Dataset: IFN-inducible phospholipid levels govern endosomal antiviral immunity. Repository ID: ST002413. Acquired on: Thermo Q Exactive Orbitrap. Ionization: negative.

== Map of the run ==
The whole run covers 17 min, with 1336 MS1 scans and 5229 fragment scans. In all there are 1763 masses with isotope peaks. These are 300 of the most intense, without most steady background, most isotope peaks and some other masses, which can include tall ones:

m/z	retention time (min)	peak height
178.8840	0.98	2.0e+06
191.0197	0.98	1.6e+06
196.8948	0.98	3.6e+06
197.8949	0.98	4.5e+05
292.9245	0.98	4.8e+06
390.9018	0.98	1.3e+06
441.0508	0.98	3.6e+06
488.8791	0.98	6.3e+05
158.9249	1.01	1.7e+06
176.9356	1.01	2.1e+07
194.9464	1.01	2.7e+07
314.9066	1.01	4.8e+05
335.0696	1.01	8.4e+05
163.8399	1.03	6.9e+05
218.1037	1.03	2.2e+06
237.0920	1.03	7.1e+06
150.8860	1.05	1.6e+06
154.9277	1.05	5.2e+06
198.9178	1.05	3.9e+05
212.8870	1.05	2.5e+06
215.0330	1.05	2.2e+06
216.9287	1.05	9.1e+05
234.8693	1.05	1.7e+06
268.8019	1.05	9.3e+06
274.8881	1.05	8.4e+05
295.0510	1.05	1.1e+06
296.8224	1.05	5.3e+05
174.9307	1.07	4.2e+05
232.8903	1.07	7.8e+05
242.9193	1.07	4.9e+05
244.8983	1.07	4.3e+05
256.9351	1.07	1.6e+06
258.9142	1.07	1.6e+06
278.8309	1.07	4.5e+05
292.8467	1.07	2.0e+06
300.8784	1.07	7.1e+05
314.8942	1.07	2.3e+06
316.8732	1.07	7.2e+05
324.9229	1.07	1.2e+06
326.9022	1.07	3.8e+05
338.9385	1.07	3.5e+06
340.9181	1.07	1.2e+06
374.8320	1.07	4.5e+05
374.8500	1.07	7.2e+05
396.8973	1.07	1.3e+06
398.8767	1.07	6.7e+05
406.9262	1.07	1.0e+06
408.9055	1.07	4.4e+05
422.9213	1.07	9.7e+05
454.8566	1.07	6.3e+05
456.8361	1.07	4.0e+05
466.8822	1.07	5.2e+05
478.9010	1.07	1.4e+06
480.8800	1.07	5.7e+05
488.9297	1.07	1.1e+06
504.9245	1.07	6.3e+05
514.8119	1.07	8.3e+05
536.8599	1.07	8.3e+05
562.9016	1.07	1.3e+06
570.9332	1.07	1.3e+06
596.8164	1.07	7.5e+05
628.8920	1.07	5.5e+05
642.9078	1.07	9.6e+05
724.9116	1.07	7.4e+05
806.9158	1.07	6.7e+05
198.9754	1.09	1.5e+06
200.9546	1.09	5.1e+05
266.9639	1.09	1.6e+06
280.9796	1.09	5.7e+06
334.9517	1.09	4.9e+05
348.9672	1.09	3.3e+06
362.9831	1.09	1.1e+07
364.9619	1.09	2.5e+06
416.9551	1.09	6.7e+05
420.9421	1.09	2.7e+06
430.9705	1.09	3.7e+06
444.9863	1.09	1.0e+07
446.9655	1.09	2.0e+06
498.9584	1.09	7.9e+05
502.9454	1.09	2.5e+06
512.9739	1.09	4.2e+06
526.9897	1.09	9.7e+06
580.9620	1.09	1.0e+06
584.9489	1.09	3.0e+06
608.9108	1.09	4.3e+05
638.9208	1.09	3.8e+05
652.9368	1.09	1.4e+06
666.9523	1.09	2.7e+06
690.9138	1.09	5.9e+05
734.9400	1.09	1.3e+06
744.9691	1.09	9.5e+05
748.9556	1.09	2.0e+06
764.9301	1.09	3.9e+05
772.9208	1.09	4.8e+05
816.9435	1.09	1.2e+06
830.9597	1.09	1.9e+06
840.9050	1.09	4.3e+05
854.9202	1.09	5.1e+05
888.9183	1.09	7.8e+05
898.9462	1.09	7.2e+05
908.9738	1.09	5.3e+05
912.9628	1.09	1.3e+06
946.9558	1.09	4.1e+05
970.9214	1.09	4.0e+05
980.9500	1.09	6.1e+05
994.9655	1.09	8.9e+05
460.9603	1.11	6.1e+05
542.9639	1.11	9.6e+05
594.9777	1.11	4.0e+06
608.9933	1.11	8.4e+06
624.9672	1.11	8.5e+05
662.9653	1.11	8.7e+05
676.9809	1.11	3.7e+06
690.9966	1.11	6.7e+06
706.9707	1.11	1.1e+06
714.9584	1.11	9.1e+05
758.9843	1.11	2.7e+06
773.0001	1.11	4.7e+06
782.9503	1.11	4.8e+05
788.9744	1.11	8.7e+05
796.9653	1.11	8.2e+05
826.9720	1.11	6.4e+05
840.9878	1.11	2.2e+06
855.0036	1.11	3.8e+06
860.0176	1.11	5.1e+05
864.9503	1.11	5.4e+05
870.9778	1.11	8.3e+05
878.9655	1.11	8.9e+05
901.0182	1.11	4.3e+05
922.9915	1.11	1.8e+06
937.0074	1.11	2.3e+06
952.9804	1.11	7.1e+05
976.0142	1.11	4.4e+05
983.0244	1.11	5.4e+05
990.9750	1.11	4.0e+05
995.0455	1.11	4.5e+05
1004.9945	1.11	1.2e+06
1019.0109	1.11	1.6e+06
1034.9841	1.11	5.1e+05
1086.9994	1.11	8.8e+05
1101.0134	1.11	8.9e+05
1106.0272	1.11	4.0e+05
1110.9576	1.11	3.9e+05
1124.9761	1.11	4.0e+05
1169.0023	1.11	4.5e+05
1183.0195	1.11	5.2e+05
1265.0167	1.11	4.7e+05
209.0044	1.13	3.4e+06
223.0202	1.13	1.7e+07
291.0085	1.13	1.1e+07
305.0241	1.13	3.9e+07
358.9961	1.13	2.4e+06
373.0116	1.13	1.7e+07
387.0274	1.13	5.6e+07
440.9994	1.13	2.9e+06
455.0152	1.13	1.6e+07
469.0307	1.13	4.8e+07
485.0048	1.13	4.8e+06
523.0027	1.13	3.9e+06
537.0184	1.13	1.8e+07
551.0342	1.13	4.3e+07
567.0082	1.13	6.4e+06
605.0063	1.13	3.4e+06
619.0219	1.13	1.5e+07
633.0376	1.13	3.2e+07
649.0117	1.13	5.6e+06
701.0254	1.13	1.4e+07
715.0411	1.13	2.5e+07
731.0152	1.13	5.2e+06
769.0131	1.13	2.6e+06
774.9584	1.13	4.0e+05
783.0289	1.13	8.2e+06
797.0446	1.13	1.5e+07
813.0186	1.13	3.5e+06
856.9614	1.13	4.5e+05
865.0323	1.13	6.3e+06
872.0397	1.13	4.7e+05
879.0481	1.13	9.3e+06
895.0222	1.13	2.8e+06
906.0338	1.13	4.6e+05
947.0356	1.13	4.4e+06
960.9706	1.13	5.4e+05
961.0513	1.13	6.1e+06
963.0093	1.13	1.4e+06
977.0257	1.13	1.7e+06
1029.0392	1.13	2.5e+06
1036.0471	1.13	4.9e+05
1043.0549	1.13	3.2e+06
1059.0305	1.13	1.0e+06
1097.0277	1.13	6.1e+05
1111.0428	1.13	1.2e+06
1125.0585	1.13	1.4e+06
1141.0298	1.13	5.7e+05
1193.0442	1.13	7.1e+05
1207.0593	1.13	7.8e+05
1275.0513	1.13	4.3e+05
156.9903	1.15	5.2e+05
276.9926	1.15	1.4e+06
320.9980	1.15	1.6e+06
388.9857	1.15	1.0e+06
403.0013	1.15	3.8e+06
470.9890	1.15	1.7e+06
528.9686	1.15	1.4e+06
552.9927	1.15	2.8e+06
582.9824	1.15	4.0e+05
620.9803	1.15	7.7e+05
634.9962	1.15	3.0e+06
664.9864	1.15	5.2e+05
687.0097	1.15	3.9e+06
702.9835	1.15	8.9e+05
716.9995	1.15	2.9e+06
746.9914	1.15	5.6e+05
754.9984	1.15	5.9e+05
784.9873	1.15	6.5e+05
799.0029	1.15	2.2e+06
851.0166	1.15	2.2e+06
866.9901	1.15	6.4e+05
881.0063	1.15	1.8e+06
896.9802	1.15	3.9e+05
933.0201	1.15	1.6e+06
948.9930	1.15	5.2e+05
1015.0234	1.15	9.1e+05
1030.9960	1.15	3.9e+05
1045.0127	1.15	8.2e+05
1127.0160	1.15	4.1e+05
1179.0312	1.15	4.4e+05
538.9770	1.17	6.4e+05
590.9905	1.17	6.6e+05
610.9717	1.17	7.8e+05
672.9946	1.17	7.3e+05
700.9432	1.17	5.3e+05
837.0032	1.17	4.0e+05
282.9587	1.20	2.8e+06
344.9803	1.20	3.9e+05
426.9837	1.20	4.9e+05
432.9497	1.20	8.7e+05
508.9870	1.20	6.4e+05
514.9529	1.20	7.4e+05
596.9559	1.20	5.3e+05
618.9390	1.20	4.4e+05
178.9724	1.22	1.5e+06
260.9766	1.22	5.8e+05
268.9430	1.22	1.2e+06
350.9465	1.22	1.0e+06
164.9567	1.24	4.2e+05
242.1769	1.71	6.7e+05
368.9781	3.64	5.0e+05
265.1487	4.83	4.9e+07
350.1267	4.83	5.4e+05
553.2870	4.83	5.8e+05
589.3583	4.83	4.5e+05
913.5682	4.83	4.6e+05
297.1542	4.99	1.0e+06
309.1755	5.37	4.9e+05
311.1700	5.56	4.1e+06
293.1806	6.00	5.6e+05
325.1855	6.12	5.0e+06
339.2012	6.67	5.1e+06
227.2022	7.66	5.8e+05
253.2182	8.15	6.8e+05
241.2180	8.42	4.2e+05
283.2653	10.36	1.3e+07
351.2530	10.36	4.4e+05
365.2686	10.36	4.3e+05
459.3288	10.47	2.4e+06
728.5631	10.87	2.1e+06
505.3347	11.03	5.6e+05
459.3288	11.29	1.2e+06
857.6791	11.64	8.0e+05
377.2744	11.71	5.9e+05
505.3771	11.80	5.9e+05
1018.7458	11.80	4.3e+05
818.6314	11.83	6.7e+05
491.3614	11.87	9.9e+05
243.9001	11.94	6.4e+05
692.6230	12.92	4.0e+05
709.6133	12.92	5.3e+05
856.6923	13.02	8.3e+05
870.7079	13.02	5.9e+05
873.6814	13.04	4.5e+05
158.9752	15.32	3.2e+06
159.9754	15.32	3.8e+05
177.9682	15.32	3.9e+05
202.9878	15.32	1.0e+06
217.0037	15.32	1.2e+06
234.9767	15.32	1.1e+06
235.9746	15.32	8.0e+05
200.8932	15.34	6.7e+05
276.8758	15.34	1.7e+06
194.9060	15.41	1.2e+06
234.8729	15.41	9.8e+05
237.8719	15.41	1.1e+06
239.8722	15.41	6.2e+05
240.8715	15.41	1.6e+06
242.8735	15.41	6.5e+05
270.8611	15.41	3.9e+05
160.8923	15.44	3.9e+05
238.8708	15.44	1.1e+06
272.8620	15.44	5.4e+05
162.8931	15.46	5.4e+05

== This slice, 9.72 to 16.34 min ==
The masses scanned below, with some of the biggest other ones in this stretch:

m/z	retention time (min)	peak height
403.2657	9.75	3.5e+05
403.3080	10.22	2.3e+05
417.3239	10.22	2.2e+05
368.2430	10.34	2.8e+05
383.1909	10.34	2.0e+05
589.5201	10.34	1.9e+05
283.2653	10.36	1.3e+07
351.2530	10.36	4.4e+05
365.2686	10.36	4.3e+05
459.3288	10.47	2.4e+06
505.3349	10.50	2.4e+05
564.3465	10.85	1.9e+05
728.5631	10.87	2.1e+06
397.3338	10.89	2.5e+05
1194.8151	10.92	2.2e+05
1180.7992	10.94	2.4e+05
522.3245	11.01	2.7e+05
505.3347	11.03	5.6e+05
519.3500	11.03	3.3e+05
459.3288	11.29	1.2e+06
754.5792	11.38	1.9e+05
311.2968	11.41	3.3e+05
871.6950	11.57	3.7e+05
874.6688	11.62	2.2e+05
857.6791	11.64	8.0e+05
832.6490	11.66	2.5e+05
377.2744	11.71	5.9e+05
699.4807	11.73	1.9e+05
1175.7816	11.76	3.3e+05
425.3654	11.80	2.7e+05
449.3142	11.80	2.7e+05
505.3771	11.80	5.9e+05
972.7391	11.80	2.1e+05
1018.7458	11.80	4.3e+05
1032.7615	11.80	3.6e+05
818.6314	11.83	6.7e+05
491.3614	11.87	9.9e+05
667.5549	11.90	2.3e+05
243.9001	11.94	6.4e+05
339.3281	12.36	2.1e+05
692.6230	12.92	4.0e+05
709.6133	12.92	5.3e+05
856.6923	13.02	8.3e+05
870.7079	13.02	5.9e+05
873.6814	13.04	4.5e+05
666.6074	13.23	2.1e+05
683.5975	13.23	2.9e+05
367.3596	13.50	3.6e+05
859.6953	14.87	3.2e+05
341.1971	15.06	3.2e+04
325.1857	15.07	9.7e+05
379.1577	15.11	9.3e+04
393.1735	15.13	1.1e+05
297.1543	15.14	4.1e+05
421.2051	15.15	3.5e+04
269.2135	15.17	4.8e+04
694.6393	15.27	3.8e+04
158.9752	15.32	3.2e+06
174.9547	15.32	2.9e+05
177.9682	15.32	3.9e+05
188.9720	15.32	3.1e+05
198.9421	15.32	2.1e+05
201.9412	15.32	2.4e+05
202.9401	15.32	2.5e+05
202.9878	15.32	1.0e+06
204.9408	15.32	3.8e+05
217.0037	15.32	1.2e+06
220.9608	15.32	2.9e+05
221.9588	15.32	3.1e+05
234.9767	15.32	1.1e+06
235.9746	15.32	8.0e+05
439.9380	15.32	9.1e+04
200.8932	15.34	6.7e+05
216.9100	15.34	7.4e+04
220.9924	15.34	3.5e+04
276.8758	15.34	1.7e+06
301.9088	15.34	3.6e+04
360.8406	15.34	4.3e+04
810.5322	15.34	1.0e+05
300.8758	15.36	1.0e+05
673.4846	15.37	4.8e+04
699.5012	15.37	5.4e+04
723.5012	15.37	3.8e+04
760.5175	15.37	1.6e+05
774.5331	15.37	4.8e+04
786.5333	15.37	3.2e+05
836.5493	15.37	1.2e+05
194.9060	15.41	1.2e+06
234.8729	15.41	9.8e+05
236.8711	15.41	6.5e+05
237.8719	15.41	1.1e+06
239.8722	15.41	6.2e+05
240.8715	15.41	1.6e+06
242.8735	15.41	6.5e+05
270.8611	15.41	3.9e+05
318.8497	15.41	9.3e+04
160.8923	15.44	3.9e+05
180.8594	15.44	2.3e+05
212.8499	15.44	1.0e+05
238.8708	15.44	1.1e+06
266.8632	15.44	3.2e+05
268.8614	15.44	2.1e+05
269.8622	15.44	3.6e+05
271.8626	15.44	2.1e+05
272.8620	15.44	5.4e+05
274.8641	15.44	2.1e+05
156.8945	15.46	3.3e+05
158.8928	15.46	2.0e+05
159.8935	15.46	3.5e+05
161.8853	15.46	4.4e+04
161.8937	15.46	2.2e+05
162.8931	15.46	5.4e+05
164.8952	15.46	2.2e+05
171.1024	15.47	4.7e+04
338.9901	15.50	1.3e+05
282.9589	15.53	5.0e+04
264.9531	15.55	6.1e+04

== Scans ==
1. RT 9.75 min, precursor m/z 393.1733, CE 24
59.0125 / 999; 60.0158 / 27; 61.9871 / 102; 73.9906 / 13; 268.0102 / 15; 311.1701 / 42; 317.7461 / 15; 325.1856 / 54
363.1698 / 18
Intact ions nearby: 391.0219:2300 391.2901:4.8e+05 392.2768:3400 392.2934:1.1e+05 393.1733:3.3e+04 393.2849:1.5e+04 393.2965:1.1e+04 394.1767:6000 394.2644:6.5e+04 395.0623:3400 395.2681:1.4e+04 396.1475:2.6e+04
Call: Ion formula probably C19H30NaO5S-. This ion alone may not settle the call.
Fragment ions:
m/z 59.0125 C2H3O2-
m/z 311.1701 C17H27O3S-

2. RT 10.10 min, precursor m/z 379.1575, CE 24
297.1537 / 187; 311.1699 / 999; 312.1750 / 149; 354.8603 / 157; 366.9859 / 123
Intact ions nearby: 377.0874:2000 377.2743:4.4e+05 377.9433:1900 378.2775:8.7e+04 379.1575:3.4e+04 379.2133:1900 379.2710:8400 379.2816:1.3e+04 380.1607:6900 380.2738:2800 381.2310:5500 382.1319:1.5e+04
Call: Ion formula probably C18H28NaO5S-. This ion alone may not settle the call.

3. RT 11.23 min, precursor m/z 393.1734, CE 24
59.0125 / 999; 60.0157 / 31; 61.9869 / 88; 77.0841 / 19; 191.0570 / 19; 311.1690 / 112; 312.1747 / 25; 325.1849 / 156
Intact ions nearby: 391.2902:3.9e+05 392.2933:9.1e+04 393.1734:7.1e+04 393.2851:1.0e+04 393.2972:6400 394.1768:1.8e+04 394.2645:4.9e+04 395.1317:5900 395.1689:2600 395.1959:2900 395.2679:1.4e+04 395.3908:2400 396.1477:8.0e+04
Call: Tentative formulas, best first: C21H26FO6- 0.12.

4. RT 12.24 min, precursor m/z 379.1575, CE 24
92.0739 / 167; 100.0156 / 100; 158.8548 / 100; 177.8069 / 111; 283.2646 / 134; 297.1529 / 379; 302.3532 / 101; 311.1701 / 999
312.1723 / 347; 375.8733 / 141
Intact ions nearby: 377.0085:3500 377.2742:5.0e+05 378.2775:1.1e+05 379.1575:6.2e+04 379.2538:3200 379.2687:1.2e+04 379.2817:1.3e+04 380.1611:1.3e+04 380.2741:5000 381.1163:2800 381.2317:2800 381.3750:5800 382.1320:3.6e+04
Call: Tentative formulas, best first: C20H27O5S- 0.21.

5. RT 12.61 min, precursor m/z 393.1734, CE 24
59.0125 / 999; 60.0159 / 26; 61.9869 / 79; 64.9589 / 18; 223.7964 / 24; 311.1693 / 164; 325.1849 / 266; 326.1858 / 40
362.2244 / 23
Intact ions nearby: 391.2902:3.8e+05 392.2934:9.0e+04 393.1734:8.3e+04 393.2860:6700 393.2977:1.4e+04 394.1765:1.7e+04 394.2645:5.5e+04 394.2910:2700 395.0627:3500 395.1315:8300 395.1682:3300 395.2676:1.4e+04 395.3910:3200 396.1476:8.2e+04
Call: Tentative formulas, best first: C21H29O5S- 0.37.

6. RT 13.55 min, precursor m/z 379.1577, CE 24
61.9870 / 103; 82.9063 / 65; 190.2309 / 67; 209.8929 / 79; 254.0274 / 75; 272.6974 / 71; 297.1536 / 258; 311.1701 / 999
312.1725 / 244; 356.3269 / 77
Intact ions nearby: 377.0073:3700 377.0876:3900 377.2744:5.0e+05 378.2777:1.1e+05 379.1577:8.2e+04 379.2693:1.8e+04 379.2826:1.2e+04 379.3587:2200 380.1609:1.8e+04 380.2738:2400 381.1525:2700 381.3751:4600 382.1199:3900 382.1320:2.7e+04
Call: Tentative formulas, best first: C20H27O5S- 0.17.

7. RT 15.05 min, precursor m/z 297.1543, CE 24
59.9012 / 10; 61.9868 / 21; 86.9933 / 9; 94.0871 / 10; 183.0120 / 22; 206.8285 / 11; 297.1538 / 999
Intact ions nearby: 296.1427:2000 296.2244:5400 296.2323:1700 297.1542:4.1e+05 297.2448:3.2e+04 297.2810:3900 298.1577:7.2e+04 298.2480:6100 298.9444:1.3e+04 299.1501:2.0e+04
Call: Ion formula C16H25O3S-; adduct and structure open. A better scan would help confirm this.

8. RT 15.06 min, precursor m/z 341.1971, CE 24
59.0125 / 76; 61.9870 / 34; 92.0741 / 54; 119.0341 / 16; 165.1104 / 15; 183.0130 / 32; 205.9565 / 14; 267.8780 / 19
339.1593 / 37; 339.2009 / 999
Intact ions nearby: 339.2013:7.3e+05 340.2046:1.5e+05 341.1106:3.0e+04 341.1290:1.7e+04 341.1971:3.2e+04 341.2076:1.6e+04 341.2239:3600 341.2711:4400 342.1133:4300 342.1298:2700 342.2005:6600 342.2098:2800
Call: Ion formula probably C19H31O3S-. The selected precursor is its M+2 isotope peak. The spectrum may be mixed.

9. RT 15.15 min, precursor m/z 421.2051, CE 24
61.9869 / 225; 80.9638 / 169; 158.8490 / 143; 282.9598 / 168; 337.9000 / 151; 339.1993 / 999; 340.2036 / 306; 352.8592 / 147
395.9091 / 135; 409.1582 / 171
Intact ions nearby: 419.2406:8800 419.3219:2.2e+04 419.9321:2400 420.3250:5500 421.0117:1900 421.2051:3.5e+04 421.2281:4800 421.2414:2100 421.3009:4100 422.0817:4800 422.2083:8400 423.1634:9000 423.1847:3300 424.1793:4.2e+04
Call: Tentative formulas, best first: C26H29O5- 0.10.

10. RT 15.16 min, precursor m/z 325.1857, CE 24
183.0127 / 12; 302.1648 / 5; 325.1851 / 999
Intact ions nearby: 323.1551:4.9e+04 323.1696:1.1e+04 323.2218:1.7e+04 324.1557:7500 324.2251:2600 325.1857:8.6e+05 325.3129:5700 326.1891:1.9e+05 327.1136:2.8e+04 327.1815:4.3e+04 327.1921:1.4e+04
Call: Likely formula C18H30O3S ([M-H]-, ion C18H29O3S-). Likely class: Benzene and substituted derivatives. A better scan would help confirm this.
Ranked candidates for C18H30O3S [M-H]-:
4-dodecan-3-ylbenzenesulfonic acid, CCCCCCCCCC(CC)c1ccc(S(=O)(=O)O)cc1 15%
2-dodecylbenzenesulfonic acid, CCCCCCCCCCCCc1ccccc1S(=O)(=O)O 7%
4-dodecan-6-ylbenzenesulfonic acid, CCCCCCC(CCCCC)c1ccc(S(=O)(=O)O)cc1 7%
4-dodecan-5-ylbenzenesulfonic acid, CCCCCCCC(CCCC)c1ccc(S(=O)(=O)O)cc1 6%
Dodecylbenzenesulfonic acid, CCCCCCCCCCCCc1ccc(S(=O)(=O)O)cc1 5%
something else 60%
Fragment ions:
m/z 183.0127 C8H7O3S-
m/z 325.1851 precursor

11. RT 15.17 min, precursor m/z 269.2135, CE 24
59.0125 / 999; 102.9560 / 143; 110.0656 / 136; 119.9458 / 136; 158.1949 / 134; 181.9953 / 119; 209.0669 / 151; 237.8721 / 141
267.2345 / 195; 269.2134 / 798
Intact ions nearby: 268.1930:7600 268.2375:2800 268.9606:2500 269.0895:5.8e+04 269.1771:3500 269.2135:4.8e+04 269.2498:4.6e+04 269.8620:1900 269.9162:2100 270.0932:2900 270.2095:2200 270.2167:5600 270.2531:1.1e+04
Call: Tentative formulas, best first: C16H29O3- 0.15. The spectrum may be mixed.

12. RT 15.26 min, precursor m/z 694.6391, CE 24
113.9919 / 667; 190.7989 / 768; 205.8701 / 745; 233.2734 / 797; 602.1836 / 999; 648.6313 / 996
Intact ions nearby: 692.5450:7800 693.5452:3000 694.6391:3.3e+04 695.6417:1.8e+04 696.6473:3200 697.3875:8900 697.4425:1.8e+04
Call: Ion formula probably C43H84NO5-. A better scan would help confirm this. Much of the strong signal is not assigned to this ion.

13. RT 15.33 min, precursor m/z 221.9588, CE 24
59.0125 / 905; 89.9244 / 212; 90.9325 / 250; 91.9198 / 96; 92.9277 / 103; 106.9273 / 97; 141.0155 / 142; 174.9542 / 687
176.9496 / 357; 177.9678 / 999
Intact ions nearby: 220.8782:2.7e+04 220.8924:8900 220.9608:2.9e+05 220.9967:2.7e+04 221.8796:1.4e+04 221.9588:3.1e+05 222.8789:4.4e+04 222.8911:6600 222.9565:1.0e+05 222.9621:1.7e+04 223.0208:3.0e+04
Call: Likely inorganic or metal-containing ion.

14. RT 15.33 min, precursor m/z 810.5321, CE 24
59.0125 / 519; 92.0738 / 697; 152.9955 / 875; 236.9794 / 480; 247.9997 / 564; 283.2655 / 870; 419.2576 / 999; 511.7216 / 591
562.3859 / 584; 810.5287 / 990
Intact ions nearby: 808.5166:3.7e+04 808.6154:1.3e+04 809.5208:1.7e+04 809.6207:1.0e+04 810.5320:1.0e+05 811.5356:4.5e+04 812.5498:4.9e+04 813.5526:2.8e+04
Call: Ion formula probably C44H77NO10P-.
Fragment ions:
m/z 59.0125 C2H3O2-
m/z 152.9955 C3H6O5P-
m/z 236.9794 C6H6O8P-
m/z 283.2655 C18H35O2-
m/z 562.3859 C29H57NO7P-
m/z 810.5287 precursor

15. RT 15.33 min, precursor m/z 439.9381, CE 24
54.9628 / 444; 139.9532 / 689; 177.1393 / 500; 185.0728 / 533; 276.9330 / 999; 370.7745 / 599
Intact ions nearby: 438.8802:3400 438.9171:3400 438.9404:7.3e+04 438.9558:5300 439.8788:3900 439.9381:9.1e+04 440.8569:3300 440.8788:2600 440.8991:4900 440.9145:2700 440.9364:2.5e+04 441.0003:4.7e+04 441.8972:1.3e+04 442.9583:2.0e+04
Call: Likely inorganic or metal-containing ion.

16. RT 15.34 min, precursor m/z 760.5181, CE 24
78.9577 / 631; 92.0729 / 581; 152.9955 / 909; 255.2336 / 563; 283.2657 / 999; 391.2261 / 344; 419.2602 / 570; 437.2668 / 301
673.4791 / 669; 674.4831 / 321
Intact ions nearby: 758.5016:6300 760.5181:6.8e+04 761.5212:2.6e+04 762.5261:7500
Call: Lipid: PS 34:1 (C40H76NO10P, [M-H]-). Sum composition; the individual chains are not resolved.
Fragment ions:
m/z 78.9577 O3P-
m/z 92.0729 C3H10NO2-
m/z 152.9955 C3H6O5P-
m/z 255.2336 C16H31O2-
m/z 283.2657 C18H35O2-
m/z 419.2602 C21H40O6P-
m/z 437.2668 C21H42O7P-

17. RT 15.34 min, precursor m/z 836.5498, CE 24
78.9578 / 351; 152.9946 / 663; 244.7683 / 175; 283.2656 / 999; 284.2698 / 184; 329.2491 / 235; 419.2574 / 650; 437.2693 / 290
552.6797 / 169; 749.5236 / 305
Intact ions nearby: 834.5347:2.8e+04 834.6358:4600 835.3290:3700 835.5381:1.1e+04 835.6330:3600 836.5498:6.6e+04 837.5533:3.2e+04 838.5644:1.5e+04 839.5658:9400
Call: phosphatidylserine; PS 18:0_22:5; C46H80NO10P; [M-H]-. Double-bond positions are not determined.
Fragment ions:
m/z 78.9578 O3P-
m/z 283.2656 C18H35O2-
m/z 329.2491 C22H33O2-

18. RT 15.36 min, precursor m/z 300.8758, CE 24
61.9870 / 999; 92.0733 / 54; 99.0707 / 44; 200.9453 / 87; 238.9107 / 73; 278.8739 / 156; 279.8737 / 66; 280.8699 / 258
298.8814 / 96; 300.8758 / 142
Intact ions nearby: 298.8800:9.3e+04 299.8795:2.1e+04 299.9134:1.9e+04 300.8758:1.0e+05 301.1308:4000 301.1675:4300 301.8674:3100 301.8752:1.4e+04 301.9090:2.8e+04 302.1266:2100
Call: Likely inorganic or metal-containing ion.

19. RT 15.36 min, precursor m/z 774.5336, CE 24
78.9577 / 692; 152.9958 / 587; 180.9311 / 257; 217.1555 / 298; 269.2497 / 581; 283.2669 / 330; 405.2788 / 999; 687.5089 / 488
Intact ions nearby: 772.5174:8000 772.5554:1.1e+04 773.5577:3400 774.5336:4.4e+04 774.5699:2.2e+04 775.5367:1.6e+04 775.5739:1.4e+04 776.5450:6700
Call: Likely formula C41H78NO10P ([M-H]-, ion C41H77NO10P-).
Fragment ions:
m/z 152.9958 C3H6O5P-
m/z 269.2497 C17H33O2-
m/z 283.2669 C18H35O2-

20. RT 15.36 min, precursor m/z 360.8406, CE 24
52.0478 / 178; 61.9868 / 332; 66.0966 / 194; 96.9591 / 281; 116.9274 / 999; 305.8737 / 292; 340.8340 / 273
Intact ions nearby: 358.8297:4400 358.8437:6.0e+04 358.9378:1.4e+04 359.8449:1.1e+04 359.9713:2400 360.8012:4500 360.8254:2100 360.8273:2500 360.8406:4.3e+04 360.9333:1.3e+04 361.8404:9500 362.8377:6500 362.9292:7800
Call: Likely inorganic or metal-containing ion.

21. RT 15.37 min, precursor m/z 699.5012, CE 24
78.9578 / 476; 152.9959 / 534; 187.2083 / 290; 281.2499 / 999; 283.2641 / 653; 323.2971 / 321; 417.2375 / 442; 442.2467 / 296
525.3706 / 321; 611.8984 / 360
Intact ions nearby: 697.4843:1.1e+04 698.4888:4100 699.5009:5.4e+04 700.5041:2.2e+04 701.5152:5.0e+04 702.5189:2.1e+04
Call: phosphatidic acid; PA 18:1_18:1; C39H73O8P; [M-H]-.
Fragment ions:
m/z 78.9578 O3P-
m/z 152.9959 C3H6O5P-
m/z 187.2083 C12H27O-
m/z 281.2499 C18H33O2-
m/z 283.2641 C18H35O2-
m/z 323.2971 C21H39O2-
m/z 525.3706 C30H54O5P-

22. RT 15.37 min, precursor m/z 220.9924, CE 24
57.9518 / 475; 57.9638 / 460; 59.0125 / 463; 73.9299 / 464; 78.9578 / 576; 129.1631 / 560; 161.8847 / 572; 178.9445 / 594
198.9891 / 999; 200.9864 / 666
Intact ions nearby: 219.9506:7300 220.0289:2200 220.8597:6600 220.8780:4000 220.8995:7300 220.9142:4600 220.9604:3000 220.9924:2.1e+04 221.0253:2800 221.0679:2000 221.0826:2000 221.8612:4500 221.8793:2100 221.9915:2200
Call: Likely inorganic or metal-containing ion. The spectrum may be mixed.

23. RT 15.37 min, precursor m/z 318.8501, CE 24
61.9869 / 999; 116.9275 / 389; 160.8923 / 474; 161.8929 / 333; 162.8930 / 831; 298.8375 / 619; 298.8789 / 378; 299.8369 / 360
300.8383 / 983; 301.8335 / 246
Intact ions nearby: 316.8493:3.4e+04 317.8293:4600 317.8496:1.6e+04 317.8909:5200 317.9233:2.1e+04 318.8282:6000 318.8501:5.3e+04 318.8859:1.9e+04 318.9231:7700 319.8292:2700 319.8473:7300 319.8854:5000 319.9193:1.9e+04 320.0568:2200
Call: Likely inorganic or metal-containing ion.

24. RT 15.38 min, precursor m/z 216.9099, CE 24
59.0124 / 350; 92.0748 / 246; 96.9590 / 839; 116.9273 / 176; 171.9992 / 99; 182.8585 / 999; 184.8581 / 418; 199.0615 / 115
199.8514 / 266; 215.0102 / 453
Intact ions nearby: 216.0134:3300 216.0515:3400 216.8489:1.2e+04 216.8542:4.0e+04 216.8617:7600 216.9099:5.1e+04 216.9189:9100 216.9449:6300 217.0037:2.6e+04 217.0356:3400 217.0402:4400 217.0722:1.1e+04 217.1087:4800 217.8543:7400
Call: Likely inorganic or metal-containing ion. The spectrum may be mixed.

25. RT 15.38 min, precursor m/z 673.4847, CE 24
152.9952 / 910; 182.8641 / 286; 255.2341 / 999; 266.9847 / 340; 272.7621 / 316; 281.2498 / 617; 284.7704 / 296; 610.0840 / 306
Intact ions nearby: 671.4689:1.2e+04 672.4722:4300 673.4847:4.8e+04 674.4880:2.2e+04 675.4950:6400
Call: PA 16:0_18:1, C37H71O8P, [M-H]-; phosphatidic acid by its class-specific fragments.
Fragment ions:
m/z 152.9952 C3H6O5P-
m/z 255.2341 C16H31O2-
m/z 281.2498 C18H33O2-

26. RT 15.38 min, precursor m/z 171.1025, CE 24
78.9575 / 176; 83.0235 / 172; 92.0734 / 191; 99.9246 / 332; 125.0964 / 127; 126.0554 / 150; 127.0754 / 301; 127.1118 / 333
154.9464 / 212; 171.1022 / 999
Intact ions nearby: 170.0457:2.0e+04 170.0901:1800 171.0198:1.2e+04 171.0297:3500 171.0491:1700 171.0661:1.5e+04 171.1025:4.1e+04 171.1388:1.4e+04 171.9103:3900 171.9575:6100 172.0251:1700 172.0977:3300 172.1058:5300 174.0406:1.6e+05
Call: Ion formula probably C9H15O3-. A better scan would help confirm this. The spectrum may be mixed.

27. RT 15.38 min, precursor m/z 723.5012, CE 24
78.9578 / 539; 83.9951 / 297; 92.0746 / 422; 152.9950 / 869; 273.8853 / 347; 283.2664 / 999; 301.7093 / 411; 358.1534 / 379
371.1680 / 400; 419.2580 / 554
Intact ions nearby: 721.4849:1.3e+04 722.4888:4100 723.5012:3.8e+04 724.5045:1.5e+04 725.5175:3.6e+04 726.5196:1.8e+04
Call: Ion formula probably C41H72O8P-.
Fragment ions:
m/z 78.9578 O3P-
m/z 152.9950 C3H6O5P-
m/z 283.2664 C18H35O2-
m/z 419.2580 C21H40O6P-

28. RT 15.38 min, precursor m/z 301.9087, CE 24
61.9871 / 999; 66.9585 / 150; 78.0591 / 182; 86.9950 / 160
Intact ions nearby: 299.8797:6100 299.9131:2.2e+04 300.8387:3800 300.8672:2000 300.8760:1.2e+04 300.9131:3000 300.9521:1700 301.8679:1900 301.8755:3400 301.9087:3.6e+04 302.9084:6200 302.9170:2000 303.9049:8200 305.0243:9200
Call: Likely inorganic or metal-containing ion.

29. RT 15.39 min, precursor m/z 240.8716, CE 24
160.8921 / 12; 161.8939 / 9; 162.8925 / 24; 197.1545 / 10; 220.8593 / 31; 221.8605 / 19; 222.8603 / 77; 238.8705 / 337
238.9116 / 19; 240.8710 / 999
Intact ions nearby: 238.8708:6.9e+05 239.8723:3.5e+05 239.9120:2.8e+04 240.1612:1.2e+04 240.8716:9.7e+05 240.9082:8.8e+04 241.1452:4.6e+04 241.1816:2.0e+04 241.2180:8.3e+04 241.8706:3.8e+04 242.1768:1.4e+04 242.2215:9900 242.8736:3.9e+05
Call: Likely inorganic or metal-containing ion.

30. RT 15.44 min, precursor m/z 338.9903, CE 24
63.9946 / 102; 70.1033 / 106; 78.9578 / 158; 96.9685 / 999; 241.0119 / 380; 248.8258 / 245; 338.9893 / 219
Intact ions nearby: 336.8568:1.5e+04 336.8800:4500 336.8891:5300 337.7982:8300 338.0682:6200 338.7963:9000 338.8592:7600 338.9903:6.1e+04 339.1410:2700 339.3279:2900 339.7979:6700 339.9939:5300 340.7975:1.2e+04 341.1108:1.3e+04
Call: Ion formula C6H13O12P2-; adduct and structure open. Likely class: Organooxygen compounds.
Fragment ions:
m/z 78.9578 O3P-
m/z 96.9685 H2O4P-
m/z 241.0119 C6H10O8P-
m/z 338.9893 precursor

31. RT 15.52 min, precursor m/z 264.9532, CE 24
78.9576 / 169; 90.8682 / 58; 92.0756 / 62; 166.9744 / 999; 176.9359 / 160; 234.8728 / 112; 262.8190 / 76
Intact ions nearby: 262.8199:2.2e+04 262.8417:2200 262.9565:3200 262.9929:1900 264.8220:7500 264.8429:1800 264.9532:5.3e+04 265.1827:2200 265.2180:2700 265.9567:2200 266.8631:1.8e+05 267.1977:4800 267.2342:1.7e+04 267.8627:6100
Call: Likely 2,3-Bisphosphoglyceric acid, O=C(O)C(COP(=O)(O)O)OP(=O)(O)O (C3H8O10P2, [M-H]-). Likely class: Organooxygen compounds.
Ranked candidates for C3H8O10P2 [M-H]-:
2,3-Bisphosphoglyceric acid, O=C(O)C(COP(=O)(O)O)OP(=O)(O)O 77%
O=C(O)C(CO)OP(=O)(O)OP(=O)(O)O 3%
something else 20%
Fragment ions:
m/z 166.9744 C3H4O6P-
m/z 176.9359 H3O7P2-

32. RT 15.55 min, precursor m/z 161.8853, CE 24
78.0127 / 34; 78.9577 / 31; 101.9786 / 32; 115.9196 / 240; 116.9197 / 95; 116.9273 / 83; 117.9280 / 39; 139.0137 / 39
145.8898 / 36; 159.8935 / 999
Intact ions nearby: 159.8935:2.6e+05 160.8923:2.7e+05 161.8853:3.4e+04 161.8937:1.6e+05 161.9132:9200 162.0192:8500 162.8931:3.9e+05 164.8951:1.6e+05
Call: Likely inorganic or metal-containing ion. The spectrum may be mixed.

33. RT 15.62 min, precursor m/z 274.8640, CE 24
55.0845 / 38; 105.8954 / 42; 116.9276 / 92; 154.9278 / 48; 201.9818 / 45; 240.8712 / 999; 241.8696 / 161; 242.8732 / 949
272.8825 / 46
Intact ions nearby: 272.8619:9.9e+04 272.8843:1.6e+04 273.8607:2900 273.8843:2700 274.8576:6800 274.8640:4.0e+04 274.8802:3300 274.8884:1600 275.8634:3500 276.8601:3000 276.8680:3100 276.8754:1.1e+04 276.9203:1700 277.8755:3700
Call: Likely inorganic or metal-containing ion.

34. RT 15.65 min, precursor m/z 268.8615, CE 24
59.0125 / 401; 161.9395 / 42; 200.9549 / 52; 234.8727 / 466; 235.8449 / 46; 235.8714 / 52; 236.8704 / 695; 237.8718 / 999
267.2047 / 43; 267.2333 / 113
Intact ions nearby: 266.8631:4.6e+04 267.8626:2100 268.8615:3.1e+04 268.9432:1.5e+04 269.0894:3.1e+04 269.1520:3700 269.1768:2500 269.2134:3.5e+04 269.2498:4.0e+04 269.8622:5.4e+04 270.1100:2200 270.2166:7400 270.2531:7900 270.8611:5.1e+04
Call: Likely inorganic or metal-containing ion. The spectrum may be mixed.

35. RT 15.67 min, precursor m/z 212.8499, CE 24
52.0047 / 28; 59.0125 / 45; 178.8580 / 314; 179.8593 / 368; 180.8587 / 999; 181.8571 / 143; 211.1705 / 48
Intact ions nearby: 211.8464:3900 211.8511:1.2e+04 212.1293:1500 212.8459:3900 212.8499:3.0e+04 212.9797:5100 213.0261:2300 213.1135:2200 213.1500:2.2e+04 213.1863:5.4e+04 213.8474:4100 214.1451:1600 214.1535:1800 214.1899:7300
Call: Likely inorganic or metal-containing ion. The spectrum may be mixed.

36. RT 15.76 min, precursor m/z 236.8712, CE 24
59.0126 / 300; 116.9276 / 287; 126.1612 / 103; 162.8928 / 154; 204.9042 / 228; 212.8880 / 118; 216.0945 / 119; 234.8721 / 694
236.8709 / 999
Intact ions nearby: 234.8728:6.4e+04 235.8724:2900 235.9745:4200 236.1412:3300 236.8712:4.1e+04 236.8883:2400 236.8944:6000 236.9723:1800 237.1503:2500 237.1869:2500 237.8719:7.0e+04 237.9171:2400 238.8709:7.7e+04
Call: Likely inorganic or metal-containing ion.

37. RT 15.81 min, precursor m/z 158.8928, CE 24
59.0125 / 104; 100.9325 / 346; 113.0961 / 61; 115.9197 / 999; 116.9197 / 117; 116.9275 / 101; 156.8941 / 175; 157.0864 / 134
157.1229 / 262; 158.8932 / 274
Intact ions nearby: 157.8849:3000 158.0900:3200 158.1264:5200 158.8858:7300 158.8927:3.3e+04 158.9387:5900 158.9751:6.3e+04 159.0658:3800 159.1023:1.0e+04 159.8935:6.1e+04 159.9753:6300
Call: Likely inorganic or metal-containing ion. The spectrum may be mixed.

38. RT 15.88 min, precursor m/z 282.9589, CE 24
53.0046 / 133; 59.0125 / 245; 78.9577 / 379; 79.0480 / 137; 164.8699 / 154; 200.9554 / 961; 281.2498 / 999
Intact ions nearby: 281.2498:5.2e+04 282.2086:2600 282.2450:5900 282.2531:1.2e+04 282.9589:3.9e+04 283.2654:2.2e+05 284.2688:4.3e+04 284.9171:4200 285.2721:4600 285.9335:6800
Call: Likely inorganic or metal-containing ion. A better scan would help confirm this. The spectrum may be mixed.

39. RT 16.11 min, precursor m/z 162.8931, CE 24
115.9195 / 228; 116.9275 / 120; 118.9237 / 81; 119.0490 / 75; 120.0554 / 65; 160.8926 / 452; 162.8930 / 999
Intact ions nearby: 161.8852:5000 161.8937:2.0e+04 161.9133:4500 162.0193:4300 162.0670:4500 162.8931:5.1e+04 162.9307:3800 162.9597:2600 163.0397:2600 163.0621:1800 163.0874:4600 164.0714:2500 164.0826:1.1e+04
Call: Likely inorganic or metal-containing ion.

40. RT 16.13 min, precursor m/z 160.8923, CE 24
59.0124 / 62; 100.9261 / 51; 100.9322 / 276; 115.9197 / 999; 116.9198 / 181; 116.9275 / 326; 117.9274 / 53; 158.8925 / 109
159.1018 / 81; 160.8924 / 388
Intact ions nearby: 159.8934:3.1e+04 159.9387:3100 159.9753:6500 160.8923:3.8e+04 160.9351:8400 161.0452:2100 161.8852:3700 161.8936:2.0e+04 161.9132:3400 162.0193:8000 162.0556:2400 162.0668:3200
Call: Likely inorganic or metal-containing ion.

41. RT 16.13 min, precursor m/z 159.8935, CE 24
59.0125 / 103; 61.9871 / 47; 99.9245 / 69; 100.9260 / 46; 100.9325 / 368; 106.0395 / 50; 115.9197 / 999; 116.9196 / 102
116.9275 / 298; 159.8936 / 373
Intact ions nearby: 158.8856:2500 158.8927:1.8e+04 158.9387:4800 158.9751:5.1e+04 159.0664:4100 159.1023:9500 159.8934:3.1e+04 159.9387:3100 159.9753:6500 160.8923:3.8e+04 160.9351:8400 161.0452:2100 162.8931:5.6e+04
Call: Likely inorganic or metal-containing ion.

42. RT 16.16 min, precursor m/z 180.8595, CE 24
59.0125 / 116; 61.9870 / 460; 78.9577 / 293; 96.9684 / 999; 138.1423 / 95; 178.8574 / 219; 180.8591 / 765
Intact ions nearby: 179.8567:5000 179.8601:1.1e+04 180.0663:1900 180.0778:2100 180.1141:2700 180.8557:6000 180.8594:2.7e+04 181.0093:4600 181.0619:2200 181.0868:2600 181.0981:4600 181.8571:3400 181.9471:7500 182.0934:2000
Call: Likely inorganic or metal-containing ion. The spectrum may be mixed.

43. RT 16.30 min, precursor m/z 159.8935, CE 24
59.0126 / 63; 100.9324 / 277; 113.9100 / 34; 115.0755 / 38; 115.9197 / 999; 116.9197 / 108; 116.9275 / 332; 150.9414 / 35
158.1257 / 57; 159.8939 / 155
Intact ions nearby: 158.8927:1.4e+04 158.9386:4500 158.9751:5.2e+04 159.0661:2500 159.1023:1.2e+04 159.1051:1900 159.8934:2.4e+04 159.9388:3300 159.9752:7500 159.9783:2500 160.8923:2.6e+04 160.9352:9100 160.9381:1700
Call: Likely inorganic or metal-containing ion. The spectrum may be mixed.

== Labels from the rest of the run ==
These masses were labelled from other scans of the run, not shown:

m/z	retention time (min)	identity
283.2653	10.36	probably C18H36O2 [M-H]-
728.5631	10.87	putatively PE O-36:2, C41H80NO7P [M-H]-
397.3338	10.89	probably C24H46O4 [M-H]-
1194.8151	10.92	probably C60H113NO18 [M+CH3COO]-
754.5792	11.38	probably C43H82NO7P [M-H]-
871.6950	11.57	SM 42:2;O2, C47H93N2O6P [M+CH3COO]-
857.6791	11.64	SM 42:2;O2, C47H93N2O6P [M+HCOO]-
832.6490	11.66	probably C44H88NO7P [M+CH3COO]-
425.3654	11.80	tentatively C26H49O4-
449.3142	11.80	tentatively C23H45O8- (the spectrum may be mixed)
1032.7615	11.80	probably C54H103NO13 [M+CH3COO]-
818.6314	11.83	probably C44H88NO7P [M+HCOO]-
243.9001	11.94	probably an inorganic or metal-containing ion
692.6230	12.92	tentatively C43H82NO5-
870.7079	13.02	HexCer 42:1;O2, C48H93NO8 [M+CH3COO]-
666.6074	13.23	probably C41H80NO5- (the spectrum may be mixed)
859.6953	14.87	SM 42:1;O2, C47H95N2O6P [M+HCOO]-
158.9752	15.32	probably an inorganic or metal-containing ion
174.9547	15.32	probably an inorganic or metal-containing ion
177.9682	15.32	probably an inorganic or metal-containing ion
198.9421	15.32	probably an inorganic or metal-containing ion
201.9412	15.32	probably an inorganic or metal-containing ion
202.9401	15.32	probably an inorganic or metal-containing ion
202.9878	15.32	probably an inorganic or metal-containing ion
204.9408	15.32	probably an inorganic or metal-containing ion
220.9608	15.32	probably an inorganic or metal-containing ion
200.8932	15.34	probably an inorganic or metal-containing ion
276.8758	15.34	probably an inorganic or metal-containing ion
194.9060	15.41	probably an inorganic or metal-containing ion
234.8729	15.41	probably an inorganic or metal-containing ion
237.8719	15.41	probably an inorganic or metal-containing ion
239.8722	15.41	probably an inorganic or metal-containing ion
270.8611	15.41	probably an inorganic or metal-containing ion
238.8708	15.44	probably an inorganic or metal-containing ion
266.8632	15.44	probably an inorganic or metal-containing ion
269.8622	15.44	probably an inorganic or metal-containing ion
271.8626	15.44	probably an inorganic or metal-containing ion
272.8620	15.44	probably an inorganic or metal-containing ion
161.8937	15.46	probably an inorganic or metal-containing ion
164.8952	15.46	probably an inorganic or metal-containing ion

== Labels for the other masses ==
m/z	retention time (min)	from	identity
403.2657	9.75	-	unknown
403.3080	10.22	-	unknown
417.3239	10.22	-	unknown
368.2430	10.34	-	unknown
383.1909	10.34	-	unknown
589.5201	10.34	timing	probably [2M+Na-2H]- of the molecule that gives 283.2653 (C18H36O2)
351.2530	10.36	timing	probably [M-H+HCOONa]- of the molecule that gives 283.2653 (C18H36O2)
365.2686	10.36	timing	probably [M-H+CH3COONa]- of the molecule that gives 283.2653 (C18H36O2)
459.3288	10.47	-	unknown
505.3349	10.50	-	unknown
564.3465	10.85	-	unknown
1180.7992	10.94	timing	probably [M+HCOO]- of the molecule that gives 1194.8151 (C60H113NO18)
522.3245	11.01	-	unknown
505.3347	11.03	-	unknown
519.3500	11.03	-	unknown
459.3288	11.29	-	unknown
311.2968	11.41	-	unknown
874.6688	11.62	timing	probably [M+NO3]- of the molecule that gives 857.6791 (SM 42:2;O2)
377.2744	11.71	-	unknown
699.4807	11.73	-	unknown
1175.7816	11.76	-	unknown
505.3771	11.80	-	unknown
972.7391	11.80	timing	probably [M-H]- of the molecule that gives 1032.7615 (C54H103NO13)
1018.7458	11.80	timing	probably [M+HCOO]- of the molecule that gives 1032.7615 (C54H103NO13)
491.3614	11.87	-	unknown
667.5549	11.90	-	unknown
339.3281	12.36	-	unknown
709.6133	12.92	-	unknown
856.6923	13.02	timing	probably [M+HCOO]- of the molecule that gives 870.7079 (HexCer 42:1;O2)
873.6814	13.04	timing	probably [M+NO3]- of the molecule that gives 870.7079 (HexCer 42:1;O2)
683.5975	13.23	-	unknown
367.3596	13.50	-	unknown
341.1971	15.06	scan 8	perhaps an isotope peak of C19H31O3S-
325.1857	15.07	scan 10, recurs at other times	probably C18H30O3S [M-H]- (perhaps background, or a peak's tail)
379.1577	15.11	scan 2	tentatively C18H28NaO5S-
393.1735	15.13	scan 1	tentatively C19H30NaO5S-
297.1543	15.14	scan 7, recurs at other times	probably C16H25O3S- (perhaps background, or a peak's tail)
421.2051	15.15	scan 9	unknown
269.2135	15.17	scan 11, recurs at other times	unknown (perhaps background, or a peak's tail)
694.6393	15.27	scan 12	tentatively C43H84NO5- (the spectrum may be mixed)
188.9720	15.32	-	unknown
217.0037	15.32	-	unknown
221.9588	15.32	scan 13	probably an inorganic or metal-containing ion
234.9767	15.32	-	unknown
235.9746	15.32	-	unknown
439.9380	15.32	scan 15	probably an inorganic or metal-containing ion
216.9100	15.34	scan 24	probably an inorganic or metal-containing ion
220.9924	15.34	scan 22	probably an inorganic or metal-containing ion
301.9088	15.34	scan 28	probably an inorganic or metal-containing ion
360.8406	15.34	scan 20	probably an inorganic or metal-containing ion
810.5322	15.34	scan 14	tentatively C44H77NO10P-
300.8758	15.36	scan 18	probably an inorganic or metal-containing ion
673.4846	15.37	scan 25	PA 16:0_18:1, C37H71O8P [M-H]-
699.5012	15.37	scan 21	PA 18:1_18:1, C39H73O8P [M-H]-
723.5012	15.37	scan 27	tentatively C41H72O8P-
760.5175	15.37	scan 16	PS 34:1, C40H76NO10P [M-H]-
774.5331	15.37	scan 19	probably C41H78NO10P [M-H]-
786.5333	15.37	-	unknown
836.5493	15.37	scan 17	PS 18:0_22:5, C46H80NO10P [M-H]-
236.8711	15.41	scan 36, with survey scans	probably an isotope peak of 234.8729
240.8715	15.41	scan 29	probably an inorganic or metal-containing ion
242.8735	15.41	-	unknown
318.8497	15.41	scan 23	probably an inorganic or metal-containing ion
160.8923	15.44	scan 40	probably an inorganic or metal-containing ion
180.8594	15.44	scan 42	probably an inorganic or metal-containing ion
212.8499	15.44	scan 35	probably an inorganic or metal-containing ion
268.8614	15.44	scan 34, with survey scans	probably an isotope peak of 266.8632
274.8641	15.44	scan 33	probably an inorganic or metal-containing ion
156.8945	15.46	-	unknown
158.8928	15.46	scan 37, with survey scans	probably an isotope peak of 156.8945
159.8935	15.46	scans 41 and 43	probably an inorganic or metal-containing ion
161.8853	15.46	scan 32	probably an inorganic or metal-containing ion
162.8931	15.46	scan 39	probably an inorganic or metal-containing ion
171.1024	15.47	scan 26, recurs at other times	tentatively C9H15O3- (the spectrum may be mixed) (perhaps background, or a peak's tail)
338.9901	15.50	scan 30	C6H13O12P2-
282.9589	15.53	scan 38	probably an inorganic or metal-containing ion
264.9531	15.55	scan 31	likely 2,3-Bisphosphoglyceric acid, C3H8O10P2 [M-H]-

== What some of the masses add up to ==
- At 10.36 min, 4 masses probably come from one molecule, C18H36O2: 283.2653 [M-H]-, 351.2530 [M-H+HCOONa]-, 365.2686 [M-H+CH3COONa]- and 589.5201 [2M+Na-2H]-.
- At 10.92 min, 2 masses probably come from one molecule, C60H113NO18: 1194.8151 [M+CH3COO]- and 1180.7992 [M+HCOO]-.
- At 11.64 min, 2 masses probably come from one molecule, SM 42:2;O2 (C47H93N2O6P): 857.6791 [M+HCOO]- and 874.6688 [M+NO3]-.
- At 11.80 min, 3 masses probably come from one molecule, C54H103NO13: 1032.7615 [M+CH3COO]-, 972.7391 [M-H]- and 1018.7458 [M+HCOO]-.
- At 13.02 min, 3 masses probably come from one molecule, HexCer 42:1;O2 (C48H93NO8): 870.7079 [M+CH3COO]-, 856.6923 [M+HCOO]- and 873.6814 [M+NO3]-.